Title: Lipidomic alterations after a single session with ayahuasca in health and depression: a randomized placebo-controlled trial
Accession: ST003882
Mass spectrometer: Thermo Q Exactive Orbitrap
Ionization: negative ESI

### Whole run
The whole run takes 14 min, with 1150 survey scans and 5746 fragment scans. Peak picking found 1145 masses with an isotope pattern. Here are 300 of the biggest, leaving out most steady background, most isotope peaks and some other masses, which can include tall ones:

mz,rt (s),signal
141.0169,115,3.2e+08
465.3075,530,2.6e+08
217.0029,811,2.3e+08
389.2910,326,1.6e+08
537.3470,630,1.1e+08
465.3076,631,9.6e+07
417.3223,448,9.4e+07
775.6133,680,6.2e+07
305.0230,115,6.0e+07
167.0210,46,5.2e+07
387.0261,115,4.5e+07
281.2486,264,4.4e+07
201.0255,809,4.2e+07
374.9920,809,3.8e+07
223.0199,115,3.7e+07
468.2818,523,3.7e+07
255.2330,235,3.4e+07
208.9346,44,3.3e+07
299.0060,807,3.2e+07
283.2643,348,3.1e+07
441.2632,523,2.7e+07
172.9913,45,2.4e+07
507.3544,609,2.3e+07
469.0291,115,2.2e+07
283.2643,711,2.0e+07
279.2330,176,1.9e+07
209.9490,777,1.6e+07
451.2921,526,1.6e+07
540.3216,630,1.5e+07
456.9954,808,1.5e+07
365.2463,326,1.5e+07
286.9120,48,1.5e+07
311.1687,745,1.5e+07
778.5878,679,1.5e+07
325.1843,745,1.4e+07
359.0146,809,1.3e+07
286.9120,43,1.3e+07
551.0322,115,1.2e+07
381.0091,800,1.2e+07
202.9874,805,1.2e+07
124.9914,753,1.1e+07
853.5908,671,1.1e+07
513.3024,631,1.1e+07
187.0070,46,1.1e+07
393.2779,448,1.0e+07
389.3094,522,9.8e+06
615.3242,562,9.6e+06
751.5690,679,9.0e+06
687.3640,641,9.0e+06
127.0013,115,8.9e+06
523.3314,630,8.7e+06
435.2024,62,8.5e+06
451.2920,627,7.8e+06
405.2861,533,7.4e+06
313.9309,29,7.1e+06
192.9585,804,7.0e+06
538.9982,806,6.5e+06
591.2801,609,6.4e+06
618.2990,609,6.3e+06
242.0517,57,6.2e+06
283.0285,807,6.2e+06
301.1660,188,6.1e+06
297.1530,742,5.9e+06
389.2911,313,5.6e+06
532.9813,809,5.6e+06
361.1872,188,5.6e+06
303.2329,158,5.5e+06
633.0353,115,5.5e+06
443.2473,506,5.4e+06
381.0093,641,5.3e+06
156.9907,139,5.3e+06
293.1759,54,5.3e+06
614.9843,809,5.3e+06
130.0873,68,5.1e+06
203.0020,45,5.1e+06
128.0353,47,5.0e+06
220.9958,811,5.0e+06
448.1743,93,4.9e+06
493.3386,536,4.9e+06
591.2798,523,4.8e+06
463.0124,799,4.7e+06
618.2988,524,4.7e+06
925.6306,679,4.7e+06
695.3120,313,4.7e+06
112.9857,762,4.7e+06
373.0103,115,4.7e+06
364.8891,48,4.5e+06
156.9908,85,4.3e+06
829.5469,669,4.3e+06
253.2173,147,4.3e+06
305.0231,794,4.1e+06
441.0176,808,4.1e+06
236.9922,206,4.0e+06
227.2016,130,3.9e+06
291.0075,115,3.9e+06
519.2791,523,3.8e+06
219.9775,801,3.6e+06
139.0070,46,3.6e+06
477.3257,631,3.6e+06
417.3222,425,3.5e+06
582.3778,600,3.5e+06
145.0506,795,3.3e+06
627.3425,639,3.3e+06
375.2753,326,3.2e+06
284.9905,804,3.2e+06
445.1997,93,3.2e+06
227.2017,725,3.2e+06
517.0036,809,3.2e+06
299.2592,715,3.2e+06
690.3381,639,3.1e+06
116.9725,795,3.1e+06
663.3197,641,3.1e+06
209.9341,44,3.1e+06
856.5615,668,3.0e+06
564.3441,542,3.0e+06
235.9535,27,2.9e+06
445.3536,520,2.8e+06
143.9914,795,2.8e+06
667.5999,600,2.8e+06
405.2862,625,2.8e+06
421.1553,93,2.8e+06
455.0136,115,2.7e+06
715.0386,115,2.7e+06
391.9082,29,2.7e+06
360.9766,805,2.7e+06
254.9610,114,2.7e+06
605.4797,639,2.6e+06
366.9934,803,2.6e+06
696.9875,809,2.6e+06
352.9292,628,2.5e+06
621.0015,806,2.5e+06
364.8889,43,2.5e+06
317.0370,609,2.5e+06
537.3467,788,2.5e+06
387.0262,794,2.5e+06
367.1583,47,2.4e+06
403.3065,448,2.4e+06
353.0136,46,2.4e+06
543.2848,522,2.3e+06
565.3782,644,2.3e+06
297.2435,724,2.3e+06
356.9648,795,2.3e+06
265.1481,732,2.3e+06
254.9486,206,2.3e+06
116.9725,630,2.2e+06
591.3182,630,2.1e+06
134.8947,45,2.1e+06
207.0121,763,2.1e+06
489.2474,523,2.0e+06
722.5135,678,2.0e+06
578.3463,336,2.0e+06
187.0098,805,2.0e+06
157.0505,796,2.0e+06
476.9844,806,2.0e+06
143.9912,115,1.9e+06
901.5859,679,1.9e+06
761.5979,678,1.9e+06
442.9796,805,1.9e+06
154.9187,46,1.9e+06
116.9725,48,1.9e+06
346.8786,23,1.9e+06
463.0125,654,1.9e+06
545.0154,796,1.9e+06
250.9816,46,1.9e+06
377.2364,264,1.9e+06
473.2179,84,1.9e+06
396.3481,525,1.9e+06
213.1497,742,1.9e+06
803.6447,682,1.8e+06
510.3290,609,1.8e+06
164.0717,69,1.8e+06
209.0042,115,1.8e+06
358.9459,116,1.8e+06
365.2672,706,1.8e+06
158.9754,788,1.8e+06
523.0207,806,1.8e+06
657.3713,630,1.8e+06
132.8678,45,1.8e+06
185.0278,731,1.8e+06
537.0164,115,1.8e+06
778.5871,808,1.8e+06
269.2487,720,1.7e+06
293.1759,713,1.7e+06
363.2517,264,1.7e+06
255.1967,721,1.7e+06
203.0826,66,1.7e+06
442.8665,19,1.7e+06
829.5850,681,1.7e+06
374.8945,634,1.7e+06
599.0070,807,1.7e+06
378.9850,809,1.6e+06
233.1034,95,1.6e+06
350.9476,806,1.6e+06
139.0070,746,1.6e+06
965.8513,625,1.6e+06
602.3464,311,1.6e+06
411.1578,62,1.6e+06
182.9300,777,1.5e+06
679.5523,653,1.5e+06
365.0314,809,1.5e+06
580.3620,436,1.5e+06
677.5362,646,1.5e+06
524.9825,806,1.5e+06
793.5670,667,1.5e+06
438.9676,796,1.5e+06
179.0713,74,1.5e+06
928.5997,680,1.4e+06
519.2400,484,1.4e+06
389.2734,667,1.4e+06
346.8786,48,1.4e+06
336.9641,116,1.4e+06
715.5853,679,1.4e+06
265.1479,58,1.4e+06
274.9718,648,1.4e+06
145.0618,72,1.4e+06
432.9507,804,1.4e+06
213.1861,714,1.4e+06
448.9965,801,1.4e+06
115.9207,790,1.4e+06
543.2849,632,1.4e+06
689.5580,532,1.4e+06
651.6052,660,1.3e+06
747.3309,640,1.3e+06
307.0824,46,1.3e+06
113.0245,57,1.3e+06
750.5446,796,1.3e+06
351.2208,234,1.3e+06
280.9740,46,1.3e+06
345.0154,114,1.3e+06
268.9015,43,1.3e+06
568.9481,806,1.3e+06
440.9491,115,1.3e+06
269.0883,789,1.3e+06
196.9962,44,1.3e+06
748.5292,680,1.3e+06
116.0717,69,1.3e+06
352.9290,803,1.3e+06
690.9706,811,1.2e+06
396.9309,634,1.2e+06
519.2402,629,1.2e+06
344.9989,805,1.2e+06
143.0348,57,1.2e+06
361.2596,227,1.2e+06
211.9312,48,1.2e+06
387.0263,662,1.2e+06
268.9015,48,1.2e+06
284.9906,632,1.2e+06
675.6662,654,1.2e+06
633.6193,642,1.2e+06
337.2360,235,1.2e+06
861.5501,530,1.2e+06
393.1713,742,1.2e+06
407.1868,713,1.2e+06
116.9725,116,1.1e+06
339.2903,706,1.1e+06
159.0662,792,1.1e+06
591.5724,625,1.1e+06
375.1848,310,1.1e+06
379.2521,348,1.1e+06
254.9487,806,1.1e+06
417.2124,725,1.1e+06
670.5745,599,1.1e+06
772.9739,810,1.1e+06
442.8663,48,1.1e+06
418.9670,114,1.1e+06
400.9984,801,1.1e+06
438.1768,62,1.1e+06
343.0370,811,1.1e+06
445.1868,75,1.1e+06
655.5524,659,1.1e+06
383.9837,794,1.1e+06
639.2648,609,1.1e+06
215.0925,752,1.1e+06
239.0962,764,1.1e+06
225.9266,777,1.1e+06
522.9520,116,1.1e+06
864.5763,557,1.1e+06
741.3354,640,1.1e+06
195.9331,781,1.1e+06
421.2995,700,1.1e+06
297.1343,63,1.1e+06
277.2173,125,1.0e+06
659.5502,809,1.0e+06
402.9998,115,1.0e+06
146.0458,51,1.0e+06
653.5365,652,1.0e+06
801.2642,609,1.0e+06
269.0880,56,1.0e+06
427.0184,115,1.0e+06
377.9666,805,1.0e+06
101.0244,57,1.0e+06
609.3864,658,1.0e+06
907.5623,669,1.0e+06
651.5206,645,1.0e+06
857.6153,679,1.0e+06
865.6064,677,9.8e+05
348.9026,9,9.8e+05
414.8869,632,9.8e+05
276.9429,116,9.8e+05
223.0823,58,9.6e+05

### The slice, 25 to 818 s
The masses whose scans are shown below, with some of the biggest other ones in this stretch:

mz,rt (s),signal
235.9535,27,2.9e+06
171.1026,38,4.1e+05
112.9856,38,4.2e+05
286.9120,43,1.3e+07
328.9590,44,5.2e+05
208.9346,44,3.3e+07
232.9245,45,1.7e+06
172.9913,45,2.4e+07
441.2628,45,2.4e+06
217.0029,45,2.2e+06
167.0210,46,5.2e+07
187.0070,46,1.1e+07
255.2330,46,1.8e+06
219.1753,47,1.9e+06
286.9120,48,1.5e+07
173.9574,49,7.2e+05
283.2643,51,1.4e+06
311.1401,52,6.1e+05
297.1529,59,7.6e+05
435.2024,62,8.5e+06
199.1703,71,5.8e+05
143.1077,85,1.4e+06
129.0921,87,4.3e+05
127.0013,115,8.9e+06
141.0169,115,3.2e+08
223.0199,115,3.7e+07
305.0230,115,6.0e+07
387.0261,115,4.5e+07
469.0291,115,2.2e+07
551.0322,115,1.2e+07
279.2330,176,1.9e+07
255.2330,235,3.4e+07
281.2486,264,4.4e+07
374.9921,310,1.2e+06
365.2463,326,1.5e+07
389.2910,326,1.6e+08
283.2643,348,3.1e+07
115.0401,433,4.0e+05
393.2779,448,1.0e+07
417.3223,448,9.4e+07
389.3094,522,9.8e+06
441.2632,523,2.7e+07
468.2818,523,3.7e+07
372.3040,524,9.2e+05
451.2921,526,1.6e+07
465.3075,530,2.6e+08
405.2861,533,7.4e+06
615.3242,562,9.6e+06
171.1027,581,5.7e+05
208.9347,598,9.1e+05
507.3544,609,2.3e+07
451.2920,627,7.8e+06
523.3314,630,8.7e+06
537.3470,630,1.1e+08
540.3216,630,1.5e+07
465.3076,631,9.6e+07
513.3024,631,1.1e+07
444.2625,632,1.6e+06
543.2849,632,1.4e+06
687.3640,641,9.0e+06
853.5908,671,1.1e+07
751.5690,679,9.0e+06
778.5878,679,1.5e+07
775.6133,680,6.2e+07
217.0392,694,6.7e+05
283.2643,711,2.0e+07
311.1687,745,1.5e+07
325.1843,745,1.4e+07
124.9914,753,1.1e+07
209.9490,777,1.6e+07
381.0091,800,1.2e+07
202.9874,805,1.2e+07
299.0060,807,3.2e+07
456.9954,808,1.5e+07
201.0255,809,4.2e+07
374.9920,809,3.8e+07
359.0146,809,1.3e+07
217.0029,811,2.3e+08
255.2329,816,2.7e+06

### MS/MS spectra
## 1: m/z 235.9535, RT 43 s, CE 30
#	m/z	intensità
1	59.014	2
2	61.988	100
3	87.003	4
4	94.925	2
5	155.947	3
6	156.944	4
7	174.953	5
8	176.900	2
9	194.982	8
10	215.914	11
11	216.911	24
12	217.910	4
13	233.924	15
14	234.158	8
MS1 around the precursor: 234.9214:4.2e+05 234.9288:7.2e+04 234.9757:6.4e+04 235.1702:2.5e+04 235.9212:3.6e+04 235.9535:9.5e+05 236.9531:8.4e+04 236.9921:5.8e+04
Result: Reads as inorganic or metal-containing ion. Estimated probability 0.80.

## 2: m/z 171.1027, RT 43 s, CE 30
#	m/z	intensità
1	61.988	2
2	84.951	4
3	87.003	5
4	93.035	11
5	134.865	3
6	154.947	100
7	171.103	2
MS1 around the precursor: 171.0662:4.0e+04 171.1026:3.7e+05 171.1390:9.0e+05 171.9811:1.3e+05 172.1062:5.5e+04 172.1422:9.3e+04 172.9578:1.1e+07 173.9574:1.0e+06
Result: Tentative composition C9H15O3-. Much of the strong signal is not assigned to this ion. The spectrum may be mixed.

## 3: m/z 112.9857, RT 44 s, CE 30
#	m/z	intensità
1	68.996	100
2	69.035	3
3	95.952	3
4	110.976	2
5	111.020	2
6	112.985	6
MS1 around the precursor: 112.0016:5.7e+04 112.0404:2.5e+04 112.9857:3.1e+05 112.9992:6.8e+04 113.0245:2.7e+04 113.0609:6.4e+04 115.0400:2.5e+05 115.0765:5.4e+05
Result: Losses from the precursor: CO2 to 68.996. [M-H]- of C2HF3O2; best candidate, uncertain: Trifluoroacetic acid, O=C(O)C(F)(F)F. Estimated probability 0.69. Class: Carboxylic acids and derivatives.
Chance of each structure for C2HF3O2 [M-H]-:
  69% Trifluoroacetic acid, O=C(O)C(F)(F)F
  31% other

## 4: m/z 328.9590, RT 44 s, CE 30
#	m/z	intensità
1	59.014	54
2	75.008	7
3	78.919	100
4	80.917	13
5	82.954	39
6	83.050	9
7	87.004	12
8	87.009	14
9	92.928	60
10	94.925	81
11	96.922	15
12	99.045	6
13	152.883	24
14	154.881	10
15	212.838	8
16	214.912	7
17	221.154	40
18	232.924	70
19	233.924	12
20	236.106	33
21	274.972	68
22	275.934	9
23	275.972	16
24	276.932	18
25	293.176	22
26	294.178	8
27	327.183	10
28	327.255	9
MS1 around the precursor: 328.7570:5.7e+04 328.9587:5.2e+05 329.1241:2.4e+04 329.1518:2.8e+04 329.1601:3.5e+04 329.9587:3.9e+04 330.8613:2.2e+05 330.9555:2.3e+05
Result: Reads as inorganic or metal-containing ion. Estimated probability 0.80.

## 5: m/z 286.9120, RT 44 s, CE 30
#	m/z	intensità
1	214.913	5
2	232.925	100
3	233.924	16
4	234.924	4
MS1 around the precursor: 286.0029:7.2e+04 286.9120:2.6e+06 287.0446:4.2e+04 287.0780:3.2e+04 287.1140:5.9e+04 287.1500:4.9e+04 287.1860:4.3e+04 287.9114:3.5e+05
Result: Reads as inorganic or metal-containing ion. Estimated probability 0.80.

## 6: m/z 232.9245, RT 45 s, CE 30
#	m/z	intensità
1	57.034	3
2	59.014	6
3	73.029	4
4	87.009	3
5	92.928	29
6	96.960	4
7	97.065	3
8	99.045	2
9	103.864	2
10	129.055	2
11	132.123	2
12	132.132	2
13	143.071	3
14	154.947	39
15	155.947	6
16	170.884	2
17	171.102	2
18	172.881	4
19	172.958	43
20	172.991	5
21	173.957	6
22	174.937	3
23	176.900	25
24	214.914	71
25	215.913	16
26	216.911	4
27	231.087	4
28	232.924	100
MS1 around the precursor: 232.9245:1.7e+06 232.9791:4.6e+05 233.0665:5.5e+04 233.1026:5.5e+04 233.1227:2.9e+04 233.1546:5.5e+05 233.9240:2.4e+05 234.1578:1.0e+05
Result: Reads as inorganic or metal-containing ion. Estimated probability 0.80.

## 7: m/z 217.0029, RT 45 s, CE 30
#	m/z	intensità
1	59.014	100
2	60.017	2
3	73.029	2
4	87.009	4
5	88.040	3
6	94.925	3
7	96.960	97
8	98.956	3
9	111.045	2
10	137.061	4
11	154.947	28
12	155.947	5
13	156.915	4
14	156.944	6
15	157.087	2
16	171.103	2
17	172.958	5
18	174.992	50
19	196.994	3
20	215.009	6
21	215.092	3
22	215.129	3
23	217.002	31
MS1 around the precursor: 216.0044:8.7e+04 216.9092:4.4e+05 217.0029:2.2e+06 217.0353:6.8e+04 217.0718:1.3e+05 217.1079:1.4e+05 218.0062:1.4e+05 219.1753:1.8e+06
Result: Losses from the precursor: C2H2O to 174.992. Low-mass fragments fit 59.014 C2H3O2-. No formula scored well. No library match.

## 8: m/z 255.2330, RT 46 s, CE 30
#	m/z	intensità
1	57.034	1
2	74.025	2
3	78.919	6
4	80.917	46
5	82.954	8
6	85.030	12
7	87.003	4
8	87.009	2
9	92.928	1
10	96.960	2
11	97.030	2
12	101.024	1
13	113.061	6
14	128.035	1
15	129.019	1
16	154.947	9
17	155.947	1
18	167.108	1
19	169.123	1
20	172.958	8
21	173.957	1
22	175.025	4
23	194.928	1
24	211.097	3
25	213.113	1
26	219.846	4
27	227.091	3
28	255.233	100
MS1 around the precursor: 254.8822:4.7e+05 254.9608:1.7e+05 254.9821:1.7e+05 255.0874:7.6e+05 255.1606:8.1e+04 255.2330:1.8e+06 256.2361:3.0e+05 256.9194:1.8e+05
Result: Ion C16H31O2-, likely [M-H]- of C16H32O2; structure open. The spectrum may be mixed.

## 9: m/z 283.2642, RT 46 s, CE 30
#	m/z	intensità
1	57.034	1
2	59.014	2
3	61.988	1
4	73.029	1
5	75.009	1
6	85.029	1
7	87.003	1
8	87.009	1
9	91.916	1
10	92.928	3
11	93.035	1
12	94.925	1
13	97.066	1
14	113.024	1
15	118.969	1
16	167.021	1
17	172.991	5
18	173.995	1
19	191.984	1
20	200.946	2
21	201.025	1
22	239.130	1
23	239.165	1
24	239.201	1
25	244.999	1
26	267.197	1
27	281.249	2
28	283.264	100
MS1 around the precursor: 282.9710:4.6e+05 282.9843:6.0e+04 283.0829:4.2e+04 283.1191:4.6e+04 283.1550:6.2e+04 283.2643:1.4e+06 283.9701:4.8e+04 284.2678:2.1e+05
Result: Tentative composition C18H35O2-.

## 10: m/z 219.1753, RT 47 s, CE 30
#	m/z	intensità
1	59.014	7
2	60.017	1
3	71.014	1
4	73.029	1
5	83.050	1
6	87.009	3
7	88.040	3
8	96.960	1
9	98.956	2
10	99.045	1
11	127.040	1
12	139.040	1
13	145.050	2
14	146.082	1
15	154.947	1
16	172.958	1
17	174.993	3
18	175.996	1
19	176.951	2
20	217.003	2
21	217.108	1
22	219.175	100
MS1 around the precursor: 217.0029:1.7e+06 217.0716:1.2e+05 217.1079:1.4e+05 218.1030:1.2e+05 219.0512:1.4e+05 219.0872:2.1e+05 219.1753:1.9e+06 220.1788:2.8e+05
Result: Tentative composition C15H23O-.

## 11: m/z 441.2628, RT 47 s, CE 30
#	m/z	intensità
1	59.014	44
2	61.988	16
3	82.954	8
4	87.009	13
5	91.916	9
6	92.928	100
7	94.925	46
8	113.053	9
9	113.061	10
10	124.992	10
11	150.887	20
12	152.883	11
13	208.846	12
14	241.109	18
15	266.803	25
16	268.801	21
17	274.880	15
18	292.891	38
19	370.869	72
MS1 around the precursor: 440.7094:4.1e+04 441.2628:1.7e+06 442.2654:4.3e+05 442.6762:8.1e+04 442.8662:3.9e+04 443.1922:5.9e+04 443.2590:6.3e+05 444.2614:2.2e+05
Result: Low-mass fragments fit 113.061 C6H9O2-, 87.009 C3H3O3-, 59.014 C2H3O2-. No formula scored well. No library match.

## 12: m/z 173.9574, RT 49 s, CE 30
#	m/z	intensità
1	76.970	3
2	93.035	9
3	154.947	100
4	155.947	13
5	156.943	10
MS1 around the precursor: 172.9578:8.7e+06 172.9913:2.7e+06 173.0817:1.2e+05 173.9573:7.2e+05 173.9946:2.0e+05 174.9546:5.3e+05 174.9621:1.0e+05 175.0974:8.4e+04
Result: Reads as inorganic or metal-containing ion. Estimated probability 0.65.

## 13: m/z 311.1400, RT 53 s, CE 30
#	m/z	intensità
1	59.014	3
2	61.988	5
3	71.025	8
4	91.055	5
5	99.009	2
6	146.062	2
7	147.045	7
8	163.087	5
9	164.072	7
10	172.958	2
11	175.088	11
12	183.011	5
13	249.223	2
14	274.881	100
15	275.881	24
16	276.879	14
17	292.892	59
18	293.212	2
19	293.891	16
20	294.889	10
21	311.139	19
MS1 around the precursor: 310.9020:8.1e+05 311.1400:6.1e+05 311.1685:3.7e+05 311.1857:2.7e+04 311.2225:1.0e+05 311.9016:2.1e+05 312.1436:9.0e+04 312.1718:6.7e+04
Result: The ion is C18H19N2O3-. Much of the strong signal is not assigned to this ion. The spectrum may be mixed.

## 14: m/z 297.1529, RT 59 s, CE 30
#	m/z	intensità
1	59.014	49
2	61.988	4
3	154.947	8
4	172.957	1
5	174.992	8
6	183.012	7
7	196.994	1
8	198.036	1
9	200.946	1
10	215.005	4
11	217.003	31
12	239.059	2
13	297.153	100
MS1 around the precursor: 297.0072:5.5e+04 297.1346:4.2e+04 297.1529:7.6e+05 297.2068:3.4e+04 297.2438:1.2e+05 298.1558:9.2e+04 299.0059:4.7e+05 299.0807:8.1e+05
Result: Tentative composition C16H25O3S-. This spectrum alone may not be enough to confirm it. Estimated probability 0.80.
Chance of each structure for C16H26O3S [M-H]-:
  17% 4-decan-3-ylbenzenesulfonic acid, CCCCCCCC(CC)c1ccc(S(=O)(=O)O)cc1
  83% other

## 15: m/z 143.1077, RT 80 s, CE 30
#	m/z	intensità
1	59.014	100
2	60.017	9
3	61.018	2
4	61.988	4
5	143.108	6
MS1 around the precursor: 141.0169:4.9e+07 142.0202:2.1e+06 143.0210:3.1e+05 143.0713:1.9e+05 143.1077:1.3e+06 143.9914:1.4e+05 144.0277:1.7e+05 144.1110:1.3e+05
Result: Ion C8H15O2-, likely [M-H]- of C8H16O2; structure open. Estimated probability 0.93.
Chance of each structure for C8H16O2 [M-H]-:
  26% Hexyl acetate, CCCCCCOC(C)=O
  74% other

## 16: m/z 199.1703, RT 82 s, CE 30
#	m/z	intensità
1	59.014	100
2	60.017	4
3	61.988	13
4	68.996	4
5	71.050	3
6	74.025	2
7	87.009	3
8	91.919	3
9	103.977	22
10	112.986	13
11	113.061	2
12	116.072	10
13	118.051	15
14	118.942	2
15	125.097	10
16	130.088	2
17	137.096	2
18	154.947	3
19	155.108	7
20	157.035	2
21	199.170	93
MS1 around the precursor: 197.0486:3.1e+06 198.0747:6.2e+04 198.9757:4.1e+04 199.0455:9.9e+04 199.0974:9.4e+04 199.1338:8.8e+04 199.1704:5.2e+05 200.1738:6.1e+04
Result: The ion is C12H23O2-. Estimated probability 0.94.

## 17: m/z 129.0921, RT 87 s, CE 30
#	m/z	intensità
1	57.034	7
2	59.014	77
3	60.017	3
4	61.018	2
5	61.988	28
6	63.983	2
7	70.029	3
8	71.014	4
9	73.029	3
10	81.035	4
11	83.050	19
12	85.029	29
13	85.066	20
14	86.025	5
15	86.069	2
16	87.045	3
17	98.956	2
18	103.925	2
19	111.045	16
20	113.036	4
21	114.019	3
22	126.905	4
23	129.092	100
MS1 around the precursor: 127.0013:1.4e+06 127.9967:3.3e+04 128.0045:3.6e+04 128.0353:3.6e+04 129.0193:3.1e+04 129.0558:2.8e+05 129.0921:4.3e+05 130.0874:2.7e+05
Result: The ion is C7H13O2-. Estimated probability 1.00.

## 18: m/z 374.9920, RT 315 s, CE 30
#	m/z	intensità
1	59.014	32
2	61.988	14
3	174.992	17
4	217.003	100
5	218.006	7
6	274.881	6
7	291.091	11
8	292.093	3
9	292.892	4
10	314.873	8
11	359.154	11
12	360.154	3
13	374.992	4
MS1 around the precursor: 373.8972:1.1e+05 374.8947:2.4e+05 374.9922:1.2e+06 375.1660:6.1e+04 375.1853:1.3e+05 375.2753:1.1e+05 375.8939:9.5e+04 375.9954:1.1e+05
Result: Low-mass fragments fit 59.014 C2H3O2-. Formula candidates: C12H5F2N2O10- 0.15. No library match.

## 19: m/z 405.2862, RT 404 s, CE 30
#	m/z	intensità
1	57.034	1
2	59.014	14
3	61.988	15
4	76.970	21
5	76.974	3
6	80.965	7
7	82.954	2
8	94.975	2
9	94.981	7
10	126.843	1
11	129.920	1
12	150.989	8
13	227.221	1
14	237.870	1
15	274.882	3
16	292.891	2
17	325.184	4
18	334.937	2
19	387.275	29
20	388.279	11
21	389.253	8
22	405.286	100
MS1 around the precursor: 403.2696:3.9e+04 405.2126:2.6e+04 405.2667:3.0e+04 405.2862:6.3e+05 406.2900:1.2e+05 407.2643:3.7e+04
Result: Losses from the precursor: H2O to 387.275. Low-mass fragments fit 59.014 C2H3O2-. No formula scored well. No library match.

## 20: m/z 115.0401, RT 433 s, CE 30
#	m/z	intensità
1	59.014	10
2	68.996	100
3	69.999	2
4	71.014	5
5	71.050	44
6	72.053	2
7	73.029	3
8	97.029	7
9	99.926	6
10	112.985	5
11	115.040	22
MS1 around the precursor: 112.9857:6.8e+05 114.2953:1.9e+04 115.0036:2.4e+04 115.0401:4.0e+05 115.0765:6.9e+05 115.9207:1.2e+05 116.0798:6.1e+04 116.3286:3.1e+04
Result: Losses from the precursor: CO2 to 71.050. Ion C5H7O3-, likely [M-H]- of C5H8O3; structure open. The spectrum may be mixed.

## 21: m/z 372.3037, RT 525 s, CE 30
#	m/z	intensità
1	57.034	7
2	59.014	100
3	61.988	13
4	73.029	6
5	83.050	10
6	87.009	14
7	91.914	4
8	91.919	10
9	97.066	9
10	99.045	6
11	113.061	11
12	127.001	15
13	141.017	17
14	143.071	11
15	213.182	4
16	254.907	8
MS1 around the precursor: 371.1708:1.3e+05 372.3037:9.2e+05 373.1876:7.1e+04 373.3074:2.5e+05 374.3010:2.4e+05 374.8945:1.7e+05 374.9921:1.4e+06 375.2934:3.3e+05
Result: Low-mass fragments fit 143.071 C7H11O3-, 113.061 C6H9O2-, 87.009 C3H3O3-, 83.050 C5H7O-, 59.014 C2H3O2-. No formula scored well. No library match.

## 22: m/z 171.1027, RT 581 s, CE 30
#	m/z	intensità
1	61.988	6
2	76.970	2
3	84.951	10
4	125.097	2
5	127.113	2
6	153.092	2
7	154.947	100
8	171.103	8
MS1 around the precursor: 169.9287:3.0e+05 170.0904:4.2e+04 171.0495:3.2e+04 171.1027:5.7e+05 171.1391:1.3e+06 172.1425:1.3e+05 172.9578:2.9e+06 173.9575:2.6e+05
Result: Tentative composition C9H15O3-. Much of the strong signal is not assigned to this ion. The spectrum may be mixed.

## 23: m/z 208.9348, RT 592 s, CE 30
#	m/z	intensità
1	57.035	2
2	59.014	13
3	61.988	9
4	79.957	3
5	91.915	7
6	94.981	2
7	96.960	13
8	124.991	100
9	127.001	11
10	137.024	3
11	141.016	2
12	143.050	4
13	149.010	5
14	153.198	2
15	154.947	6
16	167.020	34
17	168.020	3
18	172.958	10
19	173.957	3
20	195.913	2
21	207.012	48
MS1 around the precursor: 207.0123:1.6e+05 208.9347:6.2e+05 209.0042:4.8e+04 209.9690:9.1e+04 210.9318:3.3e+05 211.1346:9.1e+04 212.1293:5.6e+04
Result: Losses from the precursor: HCl to 172.958. No formula scored well. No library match.

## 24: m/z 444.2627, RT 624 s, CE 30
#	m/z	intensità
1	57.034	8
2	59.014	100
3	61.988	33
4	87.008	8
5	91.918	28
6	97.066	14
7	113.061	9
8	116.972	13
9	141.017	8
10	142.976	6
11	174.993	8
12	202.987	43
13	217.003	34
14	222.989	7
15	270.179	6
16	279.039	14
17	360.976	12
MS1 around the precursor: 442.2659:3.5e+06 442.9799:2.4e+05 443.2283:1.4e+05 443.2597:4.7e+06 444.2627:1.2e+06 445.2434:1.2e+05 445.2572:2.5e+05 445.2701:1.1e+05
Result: Low-mass fragments fit 113.061 C6H9O2-, 97.066 C6H9O-, 87.008 C3H3O3-, 59.014 C2H3O2-, 57.034 C3H5O-. No formula scored well. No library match.

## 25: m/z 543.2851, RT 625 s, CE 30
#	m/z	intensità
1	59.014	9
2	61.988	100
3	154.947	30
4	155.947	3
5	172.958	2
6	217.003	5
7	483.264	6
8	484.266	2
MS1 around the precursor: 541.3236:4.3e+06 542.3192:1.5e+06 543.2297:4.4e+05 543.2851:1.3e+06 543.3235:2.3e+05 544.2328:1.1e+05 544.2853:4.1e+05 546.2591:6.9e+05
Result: Low-mass fragments fit 59.014 C2H3O2-. Formula candidates: C27H48N2O3PS2- 0.58. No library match.

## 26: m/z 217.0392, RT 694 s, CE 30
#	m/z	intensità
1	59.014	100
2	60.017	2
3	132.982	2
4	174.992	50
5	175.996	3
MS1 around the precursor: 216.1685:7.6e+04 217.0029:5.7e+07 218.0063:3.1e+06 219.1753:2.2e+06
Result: Losses from the precursor: C3H6 to 174.992. Low-mass fragments fit 59.014 C2H3O2-. Formula candidates: C5H13O7S- 0.16. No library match. The spectrum may be mixed.

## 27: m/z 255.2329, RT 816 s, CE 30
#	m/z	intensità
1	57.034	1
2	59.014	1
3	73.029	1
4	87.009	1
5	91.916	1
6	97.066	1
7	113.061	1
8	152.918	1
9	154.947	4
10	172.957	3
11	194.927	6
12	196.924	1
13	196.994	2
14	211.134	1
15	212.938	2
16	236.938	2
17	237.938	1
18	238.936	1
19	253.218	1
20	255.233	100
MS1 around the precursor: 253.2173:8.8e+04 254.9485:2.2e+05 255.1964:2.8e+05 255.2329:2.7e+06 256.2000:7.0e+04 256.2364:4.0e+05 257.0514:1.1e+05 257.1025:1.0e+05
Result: The ion is C16H31O2-.

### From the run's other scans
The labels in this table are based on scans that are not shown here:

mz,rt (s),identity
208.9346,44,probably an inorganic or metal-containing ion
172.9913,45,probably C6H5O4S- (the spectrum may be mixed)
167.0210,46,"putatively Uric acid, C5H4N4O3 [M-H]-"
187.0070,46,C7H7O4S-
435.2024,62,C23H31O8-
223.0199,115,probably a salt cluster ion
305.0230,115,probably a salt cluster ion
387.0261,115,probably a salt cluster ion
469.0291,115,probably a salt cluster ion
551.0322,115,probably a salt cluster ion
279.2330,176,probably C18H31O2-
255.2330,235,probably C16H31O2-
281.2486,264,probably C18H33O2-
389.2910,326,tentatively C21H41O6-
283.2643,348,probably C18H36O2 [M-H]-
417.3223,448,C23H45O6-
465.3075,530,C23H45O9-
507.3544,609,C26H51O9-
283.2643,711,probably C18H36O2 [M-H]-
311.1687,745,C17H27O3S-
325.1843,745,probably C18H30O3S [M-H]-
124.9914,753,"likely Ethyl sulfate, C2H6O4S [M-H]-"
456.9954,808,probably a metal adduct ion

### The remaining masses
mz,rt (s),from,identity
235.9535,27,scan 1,probably an inorganic or metal-containing ion
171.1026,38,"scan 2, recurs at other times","tentatively C9H15O3- (the spectrum may be mixed) (perhaps background, or a peak's tail)"
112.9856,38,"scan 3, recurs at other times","tentatively Trifluoroacetic acid, C2HF3O2 [M-H]-, usually a lab contaminant (perhaps background, or a peak's tail)"
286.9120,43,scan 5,probably an inorganic or metal-containing ion
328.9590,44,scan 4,probably an inorganic or metal-containing ion
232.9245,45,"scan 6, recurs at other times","probably an inorganic or metal-containing ion (perhaps background, or a peak's tail)"
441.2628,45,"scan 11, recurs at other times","unassigned (perhaps background, or a peak's tail)"
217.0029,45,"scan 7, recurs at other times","unassigned (perhaps background, or a peak's tail)"
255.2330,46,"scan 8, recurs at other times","probably C16H32O2 [M-H]- (the spectrum may be mixed) (perhaps background, or a peak's tail)"
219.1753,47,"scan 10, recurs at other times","tentatively C15H23O- (perhaps background, or a peak's tail)"
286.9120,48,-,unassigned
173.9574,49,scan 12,probably an inorganic or metal-containing ion
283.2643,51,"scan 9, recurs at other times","tentatively C18H35O2- (perhaps background, or a peak's tail)"
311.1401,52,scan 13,probably C18H19N2O3- (the spectrum may be mixed)
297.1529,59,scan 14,tentatively C16H25O3S-
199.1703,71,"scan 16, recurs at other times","C12H23O2- (perhaps background, or a peak's tail)"
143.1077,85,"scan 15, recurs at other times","probably C8H16O2 [M-H]- (perhaps background, or a peak's tail)"
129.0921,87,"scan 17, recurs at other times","C7H13O2- (perhaps background, or a peak's tail)"
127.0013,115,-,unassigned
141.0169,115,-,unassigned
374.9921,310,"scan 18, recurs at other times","unassigned (perhaps background, or a peak's tail)"
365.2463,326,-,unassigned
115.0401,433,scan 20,probably C5H8O3 [M-H]- (the spectrum may be mixed)
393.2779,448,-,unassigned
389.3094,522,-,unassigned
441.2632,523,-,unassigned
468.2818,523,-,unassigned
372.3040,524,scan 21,unassigned
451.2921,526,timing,probably [M+HCOO]- of the molecule that gives 465.3075 (C21H42O7)
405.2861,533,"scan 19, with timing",probably [M-H]- of the molecule that gives 465.3075 (C21H42O7)
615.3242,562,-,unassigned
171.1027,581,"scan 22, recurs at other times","tentatively C9H15O3- (the spectrum may be mixed) (perhaps background, or a peak's tail)"
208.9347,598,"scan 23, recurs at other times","unassigned (perhaps background, or a peak's tail)"
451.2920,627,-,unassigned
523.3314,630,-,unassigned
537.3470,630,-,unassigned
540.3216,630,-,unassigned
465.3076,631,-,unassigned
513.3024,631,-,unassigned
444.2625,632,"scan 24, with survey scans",probably an isotope peak of 441.2632
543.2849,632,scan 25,unassigned
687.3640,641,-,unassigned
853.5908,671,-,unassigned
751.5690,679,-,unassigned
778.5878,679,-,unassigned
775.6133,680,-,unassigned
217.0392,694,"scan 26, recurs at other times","unassigned (perhaps background, or a peak's tail)"
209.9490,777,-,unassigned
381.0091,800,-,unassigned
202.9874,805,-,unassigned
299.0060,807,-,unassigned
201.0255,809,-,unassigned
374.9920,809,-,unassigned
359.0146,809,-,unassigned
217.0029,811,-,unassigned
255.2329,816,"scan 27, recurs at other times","probably C16H31O2- (perhaps background, or a peak's tail)"

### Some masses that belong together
- At 530 s, 3 masses probably come from one molecule, C21H42O7: 465.3075 [M+CH3COO]-, 405.2861 [M-H]- and 451.2921 [M+HCOO]-.